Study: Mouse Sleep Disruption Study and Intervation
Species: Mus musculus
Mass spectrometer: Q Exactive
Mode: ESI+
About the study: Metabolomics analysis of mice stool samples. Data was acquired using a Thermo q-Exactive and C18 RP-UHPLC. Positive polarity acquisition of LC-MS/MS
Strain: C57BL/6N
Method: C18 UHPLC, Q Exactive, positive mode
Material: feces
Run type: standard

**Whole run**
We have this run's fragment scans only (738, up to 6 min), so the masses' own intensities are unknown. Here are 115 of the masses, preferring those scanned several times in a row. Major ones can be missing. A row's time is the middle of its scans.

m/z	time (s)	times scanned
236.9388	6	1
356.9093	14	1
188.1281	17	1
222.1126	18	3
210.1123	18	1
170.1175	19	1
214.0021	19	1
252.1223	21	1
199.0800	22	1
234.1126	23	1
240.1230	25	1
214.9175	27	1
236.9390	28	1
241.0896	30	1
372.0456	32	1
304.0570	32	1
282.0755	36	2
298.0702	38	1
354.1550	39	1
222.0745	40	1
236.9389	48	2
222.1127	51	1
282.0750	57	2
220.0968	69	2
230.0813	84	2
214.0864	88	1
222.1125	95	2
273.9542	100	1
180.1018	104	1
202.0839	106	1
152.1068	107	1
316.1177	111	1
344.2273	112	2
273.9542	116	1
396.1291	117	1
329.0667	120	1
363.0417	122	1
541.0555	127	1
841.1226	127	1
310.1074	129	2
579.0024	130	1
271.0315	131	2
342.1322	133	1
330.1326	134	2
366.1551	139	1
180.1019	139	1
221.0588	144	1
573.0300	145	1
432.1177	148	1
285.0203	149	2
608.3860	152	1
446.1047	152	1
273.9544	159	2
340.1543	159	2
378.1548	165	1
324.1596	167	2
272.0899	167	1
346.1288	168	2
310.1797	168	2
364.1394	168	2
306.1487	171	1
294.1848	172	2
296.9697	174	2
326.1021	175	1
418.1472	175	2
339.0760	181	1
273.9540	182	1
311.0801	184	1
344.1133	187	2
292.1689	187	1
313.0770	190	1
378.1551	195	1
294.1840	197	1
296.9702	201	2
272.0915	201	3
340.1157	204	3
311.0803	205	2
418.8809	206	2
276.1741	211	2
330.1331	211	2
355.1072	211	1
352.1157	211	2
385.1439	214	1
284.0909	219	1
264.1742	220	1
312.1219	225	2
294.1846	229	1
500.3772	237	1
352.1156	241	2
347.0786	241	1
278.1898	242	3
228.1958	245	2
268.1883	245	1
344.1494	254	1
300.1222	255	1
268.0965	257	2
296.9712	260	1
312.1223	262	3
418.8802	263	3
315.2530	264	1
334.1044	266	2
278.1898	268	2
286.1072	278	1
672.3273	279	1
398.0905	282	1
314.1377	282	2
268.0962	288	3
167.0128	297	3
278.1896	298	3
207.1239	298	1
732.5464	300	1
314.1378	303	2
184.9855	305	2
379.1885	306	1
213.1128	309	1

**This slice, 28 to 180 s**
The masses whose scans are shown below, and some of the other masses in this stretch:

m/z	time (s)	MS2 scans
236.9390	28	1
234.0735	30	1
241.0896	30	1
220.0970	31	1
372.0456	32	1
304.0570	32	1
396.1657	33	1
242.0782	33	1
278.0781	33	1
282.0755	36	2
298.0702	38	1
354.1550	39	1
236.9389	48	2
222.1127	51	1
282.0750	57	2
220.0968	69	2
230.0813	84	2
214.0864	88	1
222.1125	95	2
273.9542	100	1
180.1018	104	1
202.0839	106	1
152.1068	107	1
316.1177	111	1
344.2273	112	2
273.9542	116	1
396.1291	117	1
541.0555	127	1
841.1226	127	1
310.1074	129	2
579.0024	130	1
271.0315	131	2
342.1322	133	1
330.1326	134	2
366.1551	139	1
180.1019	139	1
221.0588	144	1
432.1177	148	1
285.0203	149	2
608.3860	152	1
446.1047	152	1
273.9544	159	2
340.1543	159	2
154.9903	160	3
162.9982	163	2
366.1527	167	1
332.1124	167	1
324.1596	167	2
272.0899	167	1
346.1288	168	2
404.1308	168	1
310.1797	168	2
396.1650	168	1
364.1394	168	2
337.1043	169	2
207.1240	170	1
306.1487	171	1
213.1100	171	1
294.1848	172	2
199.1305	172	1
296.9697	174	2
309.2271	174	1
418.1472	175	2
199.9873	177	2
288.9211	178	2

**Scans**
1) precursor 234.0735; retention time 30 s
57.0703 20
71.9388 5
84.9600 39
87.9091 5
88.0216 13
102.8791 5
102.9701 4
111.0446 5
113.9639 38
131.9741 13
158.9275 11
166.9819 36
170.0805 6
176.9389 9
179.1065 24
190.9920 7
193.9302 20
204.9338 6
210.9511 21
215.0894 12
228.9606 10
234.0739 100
Composition C10H13NNaO4+; not identified further. This ion alone may not settle the call. Much of the strong signal is not assigned to this ion.

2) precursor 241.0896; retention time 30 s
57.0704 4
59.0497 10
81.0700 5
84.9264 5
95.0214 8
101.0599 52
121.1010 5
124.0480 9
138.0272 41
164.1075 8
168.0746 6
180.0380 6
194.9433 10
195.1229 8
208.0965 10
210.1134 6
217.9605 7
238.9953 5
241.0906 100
No confident formula. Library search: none.

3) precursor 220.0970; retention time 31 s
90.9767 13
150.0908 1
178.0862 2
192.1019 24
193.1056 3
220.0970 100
Tentative composition C12H14NO3+. Confidence 0.83.
Assigned peaks:
  220.0970 C12H14NO3+ precursor
  192.1019 C11H14NO2+ (CO lost)
  178.0862 C10H12NO2+ (C2H2O lost)

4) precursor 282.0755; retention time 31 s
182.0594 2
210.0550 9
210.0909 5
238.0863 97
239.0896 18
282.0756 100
Ion C16H12NO4+, likely [M+H]+ of C16H11NO4; structure open. Confidence 0.82.
Assigned peaks:
  282.0756 C16H12NO4+ precursor
  238.0863 C15H12NO2+ (CO2 lost)
  210.0909 C14H12NO+ (C2O3 lost)
  210.0550 C13H8NO2+ (C3H4O2 lost)

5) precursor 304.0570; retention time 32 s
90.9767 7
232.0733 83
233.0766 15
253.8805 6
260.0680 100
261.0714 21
Comes out with scan 4, and together they fit one molecule, C16H11NO4, as [M+H]+ there and [M+Na]+ here. That would make the ion C16H11NNaO4+.
Assigned peaks:
  260.0680 C15H11NNaO2+ (CO2 lost)
  232.0733 C14H11NNaO+ (C2O3 lost)
Candidates for C16H11NO4 [M+Na]+, with the chance of each:
  O=C(O)C(=O)N1c2ccccc2CC(=O)c2ccccc21 (in silico), p=0.06
  O=C(O)C(=O)N1c2ccccc2C2OC2c2ccccc21 (in silico), p=0.04
  not listed, p=0.90

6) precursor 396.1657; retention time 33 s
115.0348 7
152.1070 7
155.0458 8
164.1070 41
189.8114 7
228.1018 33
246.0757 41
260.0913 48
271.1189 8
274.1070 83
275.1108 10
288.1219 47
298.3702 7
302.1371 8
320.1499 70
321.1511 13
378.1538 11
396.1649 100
Tentative composition C19H26NO8+. Confidence 0.65.
Assigned peaks:
  396.1649 C19H26NO8+ precursor
  378.1538 C19H24NO7+ (H2O lost)
  320.1499 C17H22NO5+ (C2H4O3 lost)
  302.1371 C17H20NO4+ (C2H6O4 lost)
  288.1219 C16H18NO4+
  274.1070 C15H16NO4+
  271.1189 C13H19O6+
  260.0913 C14H14NO4+
  246.0757 C13H12NO4+
  228.1018 C14H14NO2+
  164.1070 C10H14NO+
  152.1070 C9H14NO+

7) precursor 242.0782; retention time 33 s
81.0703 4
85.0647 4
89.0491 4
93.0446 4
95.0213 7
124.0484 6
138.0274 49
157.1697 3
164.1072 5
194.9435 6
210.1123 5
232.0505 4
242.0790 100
Tentative composition C9H17KNO4+. This ion alone may not settle the call.

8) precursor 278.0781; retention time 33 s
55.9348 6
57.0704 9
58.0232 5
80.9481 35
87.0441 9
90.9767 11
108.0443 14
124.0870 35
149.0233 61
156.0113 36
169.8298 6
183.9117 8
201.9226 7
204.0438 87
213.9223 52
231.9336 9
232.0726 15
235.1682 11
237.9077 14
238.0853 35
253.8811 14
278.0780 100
Precursor loses CH2O2 to 232.0726. No confident formula. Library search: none.

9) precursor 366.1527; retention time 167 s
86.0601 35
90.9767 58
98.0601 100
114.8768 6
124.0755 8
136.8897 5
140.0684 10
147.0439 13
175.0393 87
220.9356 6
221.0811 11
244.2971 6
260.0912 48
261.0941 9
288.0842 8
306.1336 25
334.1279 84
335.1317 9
Ion C18H24NO7+, likely [M+H]+ of C18H23NO7; structure open. A better scan would help confirm this. Confidence 0.85.
Assigned peaks:
  334.1279 C17H20NO6+ (CH4O lost)
  306.1336 C16H20NO5+ (C2H4O2 lost)
  260.0912 C14H14NO4+
  221.0811 C12H13O4+
  175.0393 C10H7O3+
  147.0439 C9H7O2+
  124.0755 C7H10NO+
  98.0601 C5H8NO+
  86.0601 C4H8NO+

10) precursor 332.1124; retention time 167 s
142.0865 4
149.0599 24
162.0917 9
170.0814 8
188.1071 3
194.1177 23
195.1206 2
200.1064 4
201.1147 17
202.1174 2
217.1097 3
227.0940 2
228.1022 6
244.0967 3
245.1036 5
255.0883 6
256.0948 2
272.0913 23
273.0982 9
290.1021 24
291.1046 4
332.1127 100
Ion C17H18NO6+, likely [M+H]+ of C17H17NO6; structure open. A better scan would help confirm this. Confidence 0.86.
Assigned peaks:
  332.1127 C17H18NO6+ precursor
  290.1021 C15H16NO5+ (C2H2O lost)
  273.0982 C15H15NO4+•
  272.0913 C15H14NO4+ (C2H4O2 lost)
  255.0883 C15H13NO3+•
  244.0967 C14H14NO3+ (C3H4O3 lost)
  228.1022 C14H14NO2+
  217.1097 C13H15NO2+•
  201.1147 C13H15NO+•
  200.1064 C13H14NO+
  188.1071 C12H14NO+
  170.0814 C8H12NO3+
  162.0917 C10H12NO+
  149.0599 C9H9O2+
  142.0865 C7H12NO2+

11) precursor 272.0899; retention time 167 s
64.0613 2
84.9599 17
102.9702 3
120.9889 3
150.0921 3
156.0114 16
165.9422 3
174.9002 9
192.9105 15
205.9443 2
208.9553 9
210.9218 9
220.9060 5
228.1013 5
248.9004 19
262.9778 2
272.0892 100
Precursor loses CO2 to 228.1013. No confident formula. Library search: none.

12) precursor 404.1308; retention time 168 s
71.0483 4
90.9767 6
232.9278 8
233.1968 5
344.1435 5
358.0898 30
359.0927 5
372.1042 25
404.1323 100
Precursor loses CH4O to 372.1042, C2H6O to 358.0898. No confident formula. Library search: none.

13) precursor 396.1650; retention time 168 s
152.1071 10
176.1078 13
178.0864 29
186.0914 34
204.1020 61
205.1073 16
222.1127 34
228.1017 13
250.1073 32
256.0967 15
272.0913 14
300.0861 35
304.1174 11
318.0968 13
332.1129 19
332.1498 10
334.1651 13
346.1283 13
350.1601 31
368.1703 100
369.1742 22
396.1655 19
Ion C19H26NO8+, likely [M+H]+ of C19H25NO8; structure open. Confidence 0.89.
Assigned peaks:
  396.1655 C19H26NO8+ precursor
  368.1703 C18H26NO7+ (CO lost)
  350.1601 C18H24NO6+ (CH2O2 lost)
  346.1283 C18H20NO6+
  334.1651 C18H24NO5+ (CH2O3 lost)
  332.1498 C18H22NO5+ (CH2O2 + H2O lost)
  332.1129 C17H18NO6+
  318.0968 C16H16NO6+
  304.1174 C16H18NO5+ (C3H8O3 lost)
  300.0861 C16H14NO5+
  250.1073 C13H16NO4+
  228.1017 C14H14NO2+
  222.1127 C12H16NO3+
  204.1020 C12H14NO2+
  186.0914 C12H12NO+
  178.0864 C10H12NO2+
  176.1078 C11H14NO+
  152.1071 C9H14NO+

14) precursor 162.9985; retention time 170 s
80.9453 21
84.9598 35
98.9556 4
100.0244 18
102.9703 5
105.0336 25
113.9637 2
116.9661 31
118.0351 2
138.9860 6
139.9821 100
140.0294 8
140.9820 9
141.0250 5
Likely inorganic or metal-containing ion. Confidence 0.80.

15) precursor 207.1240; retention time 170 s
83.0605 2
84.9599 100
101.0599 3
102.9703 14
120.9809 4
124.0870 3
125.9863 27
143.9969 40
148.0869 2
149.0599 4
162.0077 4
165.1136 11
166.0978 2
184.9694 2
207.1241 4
Composition C10H15N4O+; not identified further. This ion alone may not settle the call. Much of the strong signal is not assigned to this ion.

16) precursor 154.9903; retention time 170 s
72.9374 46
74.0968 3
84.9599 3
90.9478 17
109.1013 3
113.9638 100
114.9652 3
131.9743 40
Likely inorganic or metal-containing ion. Confidence 0.80.

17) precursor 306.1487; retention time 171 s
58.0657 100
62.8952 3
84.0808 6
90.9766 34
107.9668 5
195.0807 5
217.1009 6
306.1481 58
Tentative composition C20H20NO2+. Confidence 0.57.
Assigned peaks:
  306.1481 C20H20NO2+ precursor
  217.1009 C17H13+ (C3H7NO2 lost)
  195.0807 C14H11O+
  84.0808 C5H10N+
  58.0657 C3H8N+

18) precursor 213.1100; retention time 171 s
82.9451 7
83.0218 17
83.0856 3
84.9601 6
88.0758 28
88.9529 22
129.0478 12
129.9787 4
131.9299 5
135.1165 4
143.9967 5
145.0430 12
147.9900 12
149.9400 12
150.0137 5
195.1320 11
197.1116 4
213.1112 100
Tentative composition C9H18NaO4+. A better scan would help confirm this.

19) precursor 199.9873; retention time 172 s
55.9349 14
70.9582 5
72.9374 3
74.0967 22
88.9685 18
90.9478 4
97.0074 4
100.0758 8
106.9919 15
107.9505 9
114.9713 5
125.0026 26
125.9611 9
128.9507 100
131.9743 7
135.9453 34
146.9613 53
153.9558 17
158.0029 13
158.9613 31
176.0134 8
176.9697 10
Likely inorganic or metal-containing ion. Confidence 0.80.

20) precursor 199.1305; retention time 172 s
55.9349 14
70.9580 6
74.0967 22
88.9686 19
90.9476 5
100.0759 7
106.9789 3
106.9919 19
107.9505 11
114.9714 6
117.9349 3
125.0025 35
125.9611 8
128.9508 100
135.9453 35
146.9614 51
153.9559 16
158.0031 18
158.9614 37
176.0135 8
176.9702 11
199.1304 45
Tentative composition C9H20NaO3+. This ion alone may not settle the call. Much of the strong signal is not assigned to this ion.

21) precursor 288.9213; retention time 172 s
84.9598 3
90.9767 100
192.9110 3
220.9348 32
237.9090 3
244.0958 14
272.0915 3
Likely inorganic or metal-containing ion. Confidence 0.80.

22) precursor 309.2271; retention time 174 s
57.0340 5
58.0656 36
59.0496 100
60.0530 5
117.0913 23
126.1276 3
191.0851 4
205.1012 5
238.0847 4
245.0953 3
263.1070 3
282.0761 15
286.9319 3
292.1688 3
Ion C15H33O6+, likely [M+H]+ of C15H32O6; structure open. Confidence 0.75. Likely class: Organooxygen compounds. A better scan would help confirm this.
Assigned peaks:
  117.0913 C6H13O2+
  59.0496 C3H7O+
  57.0340 C3H5O+
Candidates for C15H32O6 [M+H]+, with the chance of each:
  PPG (5), CC(O)COC(C)COC(C)COC(C)COC(C)CO, p=0.24
  not listed, p=0.76

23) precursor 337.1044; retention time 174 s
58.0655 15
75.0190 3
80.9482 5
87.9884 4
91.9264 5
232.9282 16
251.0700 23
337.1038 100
Composition C18H18NaO5+; not identified further. This ion alone may not settle the call.

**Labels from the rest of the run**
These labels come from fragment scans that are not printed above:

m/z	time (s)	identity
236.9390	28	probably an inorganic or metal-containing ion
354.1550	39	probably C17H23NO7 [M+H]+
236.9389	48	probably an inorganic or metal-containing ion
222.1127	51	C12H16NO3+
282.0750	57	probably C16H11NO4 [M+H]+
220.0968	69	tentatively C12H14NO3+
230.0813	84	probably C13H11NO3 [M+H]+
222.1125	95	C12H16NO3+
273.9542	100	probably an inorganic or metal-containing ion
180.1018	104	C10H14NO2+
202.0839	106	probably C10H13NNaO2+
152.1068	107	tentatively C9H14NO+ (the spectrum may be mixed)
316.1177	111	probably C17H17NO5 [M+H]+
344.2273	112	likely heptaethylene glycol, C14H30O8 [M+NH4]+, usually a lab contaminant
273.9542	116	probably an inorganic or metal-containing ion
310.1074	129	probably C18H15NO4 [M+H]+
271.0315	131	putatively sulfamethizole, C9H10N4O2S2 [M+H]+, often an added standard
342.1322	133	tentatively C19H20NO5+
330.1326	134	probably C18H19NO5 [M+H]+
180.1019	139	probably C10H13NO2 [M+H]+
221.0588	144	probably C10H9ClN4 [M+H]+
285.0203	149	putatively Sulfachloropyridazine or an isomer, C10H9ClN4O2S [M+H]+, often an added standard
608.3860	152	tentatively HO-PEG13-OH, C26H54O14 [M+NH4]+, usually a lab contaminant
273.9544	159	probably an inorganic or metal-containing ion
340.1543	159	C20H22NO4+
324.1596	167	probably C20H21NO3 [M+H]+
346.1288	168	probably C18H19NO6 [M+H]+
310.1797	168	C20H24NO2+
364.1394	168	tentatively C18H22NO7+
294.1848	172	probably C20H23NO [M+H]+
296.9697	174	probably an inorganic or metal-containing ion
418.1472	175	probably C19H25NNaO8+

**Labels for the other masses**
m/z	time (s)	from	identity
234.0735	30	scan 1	probably C10H13NNaO4+ (the spectrum may be mixed)
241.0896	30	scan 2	no label
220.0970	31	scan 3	tentatively C12H14NO3+
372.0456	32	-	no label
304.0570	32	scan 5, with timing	probably [M+Na]+ of the molecule that gives 282.0755 (C16H11NO4)
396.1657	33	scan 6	tentatively C19H26NO8+
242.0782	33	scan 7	tentatively C9H17KNO4+
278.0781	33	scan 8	no label
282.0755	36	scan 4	probably C16H11NO4 [M+H]+
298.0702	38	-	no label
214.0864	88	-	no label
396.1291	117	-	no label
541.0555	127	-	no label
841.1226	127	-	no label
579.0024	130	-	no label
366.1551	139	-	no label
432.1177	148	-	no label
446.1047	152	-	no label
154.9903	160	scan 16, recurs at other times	probably an inorganic or metal-containing ion (perhaps background, or a peak's tail)
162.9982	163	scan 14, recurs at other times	probably an inorganic or metal-containing ion (perhaps background, or a peak's tail)
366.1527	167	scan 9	probably C18H23NO7 [M+H]+
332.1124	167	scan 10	probably C17H17NO6 [M+H]+
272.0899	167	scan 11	no label
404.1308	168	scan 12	no label
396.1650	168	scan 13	probably C19H25NO8 [M+H]+
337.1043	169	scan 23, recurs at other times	probably C18H18NaO5+ (perhaps background, or a peak's tail)
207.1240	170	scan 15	probably C10H15N4O+ (the spectrum may be mixed)
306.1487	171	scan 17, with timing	probably [M+H-H2O]+ of the molecule that gives 324.1596 (C20H21NO3)
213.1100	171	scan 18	tentatively C9H18NaO4+
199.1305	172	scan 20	tentatively C9H20NaO3+ (the spectrum may be mixed)
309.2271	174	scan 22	probably C15H32O6 [M+H]+
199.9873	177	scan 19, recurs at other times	probably an inorganic or metal-containing ion (perhaps background, or a peak's tail)
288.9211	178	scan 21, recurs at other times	probably an inorganic or metal-containing ion (perhaps background, or a peak's tail)

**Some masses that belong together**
- At 36 s, 2 masses probably come from one molecule, C16H11NO4: 282.0755 [M+H]+ and 304.0570 [M+Na]+.
- At 167 s, 2 masses probably come from one molecule, C20H21NO3: 324.1596 [M+H]+ and 306.1487 [M+H-H2O]+.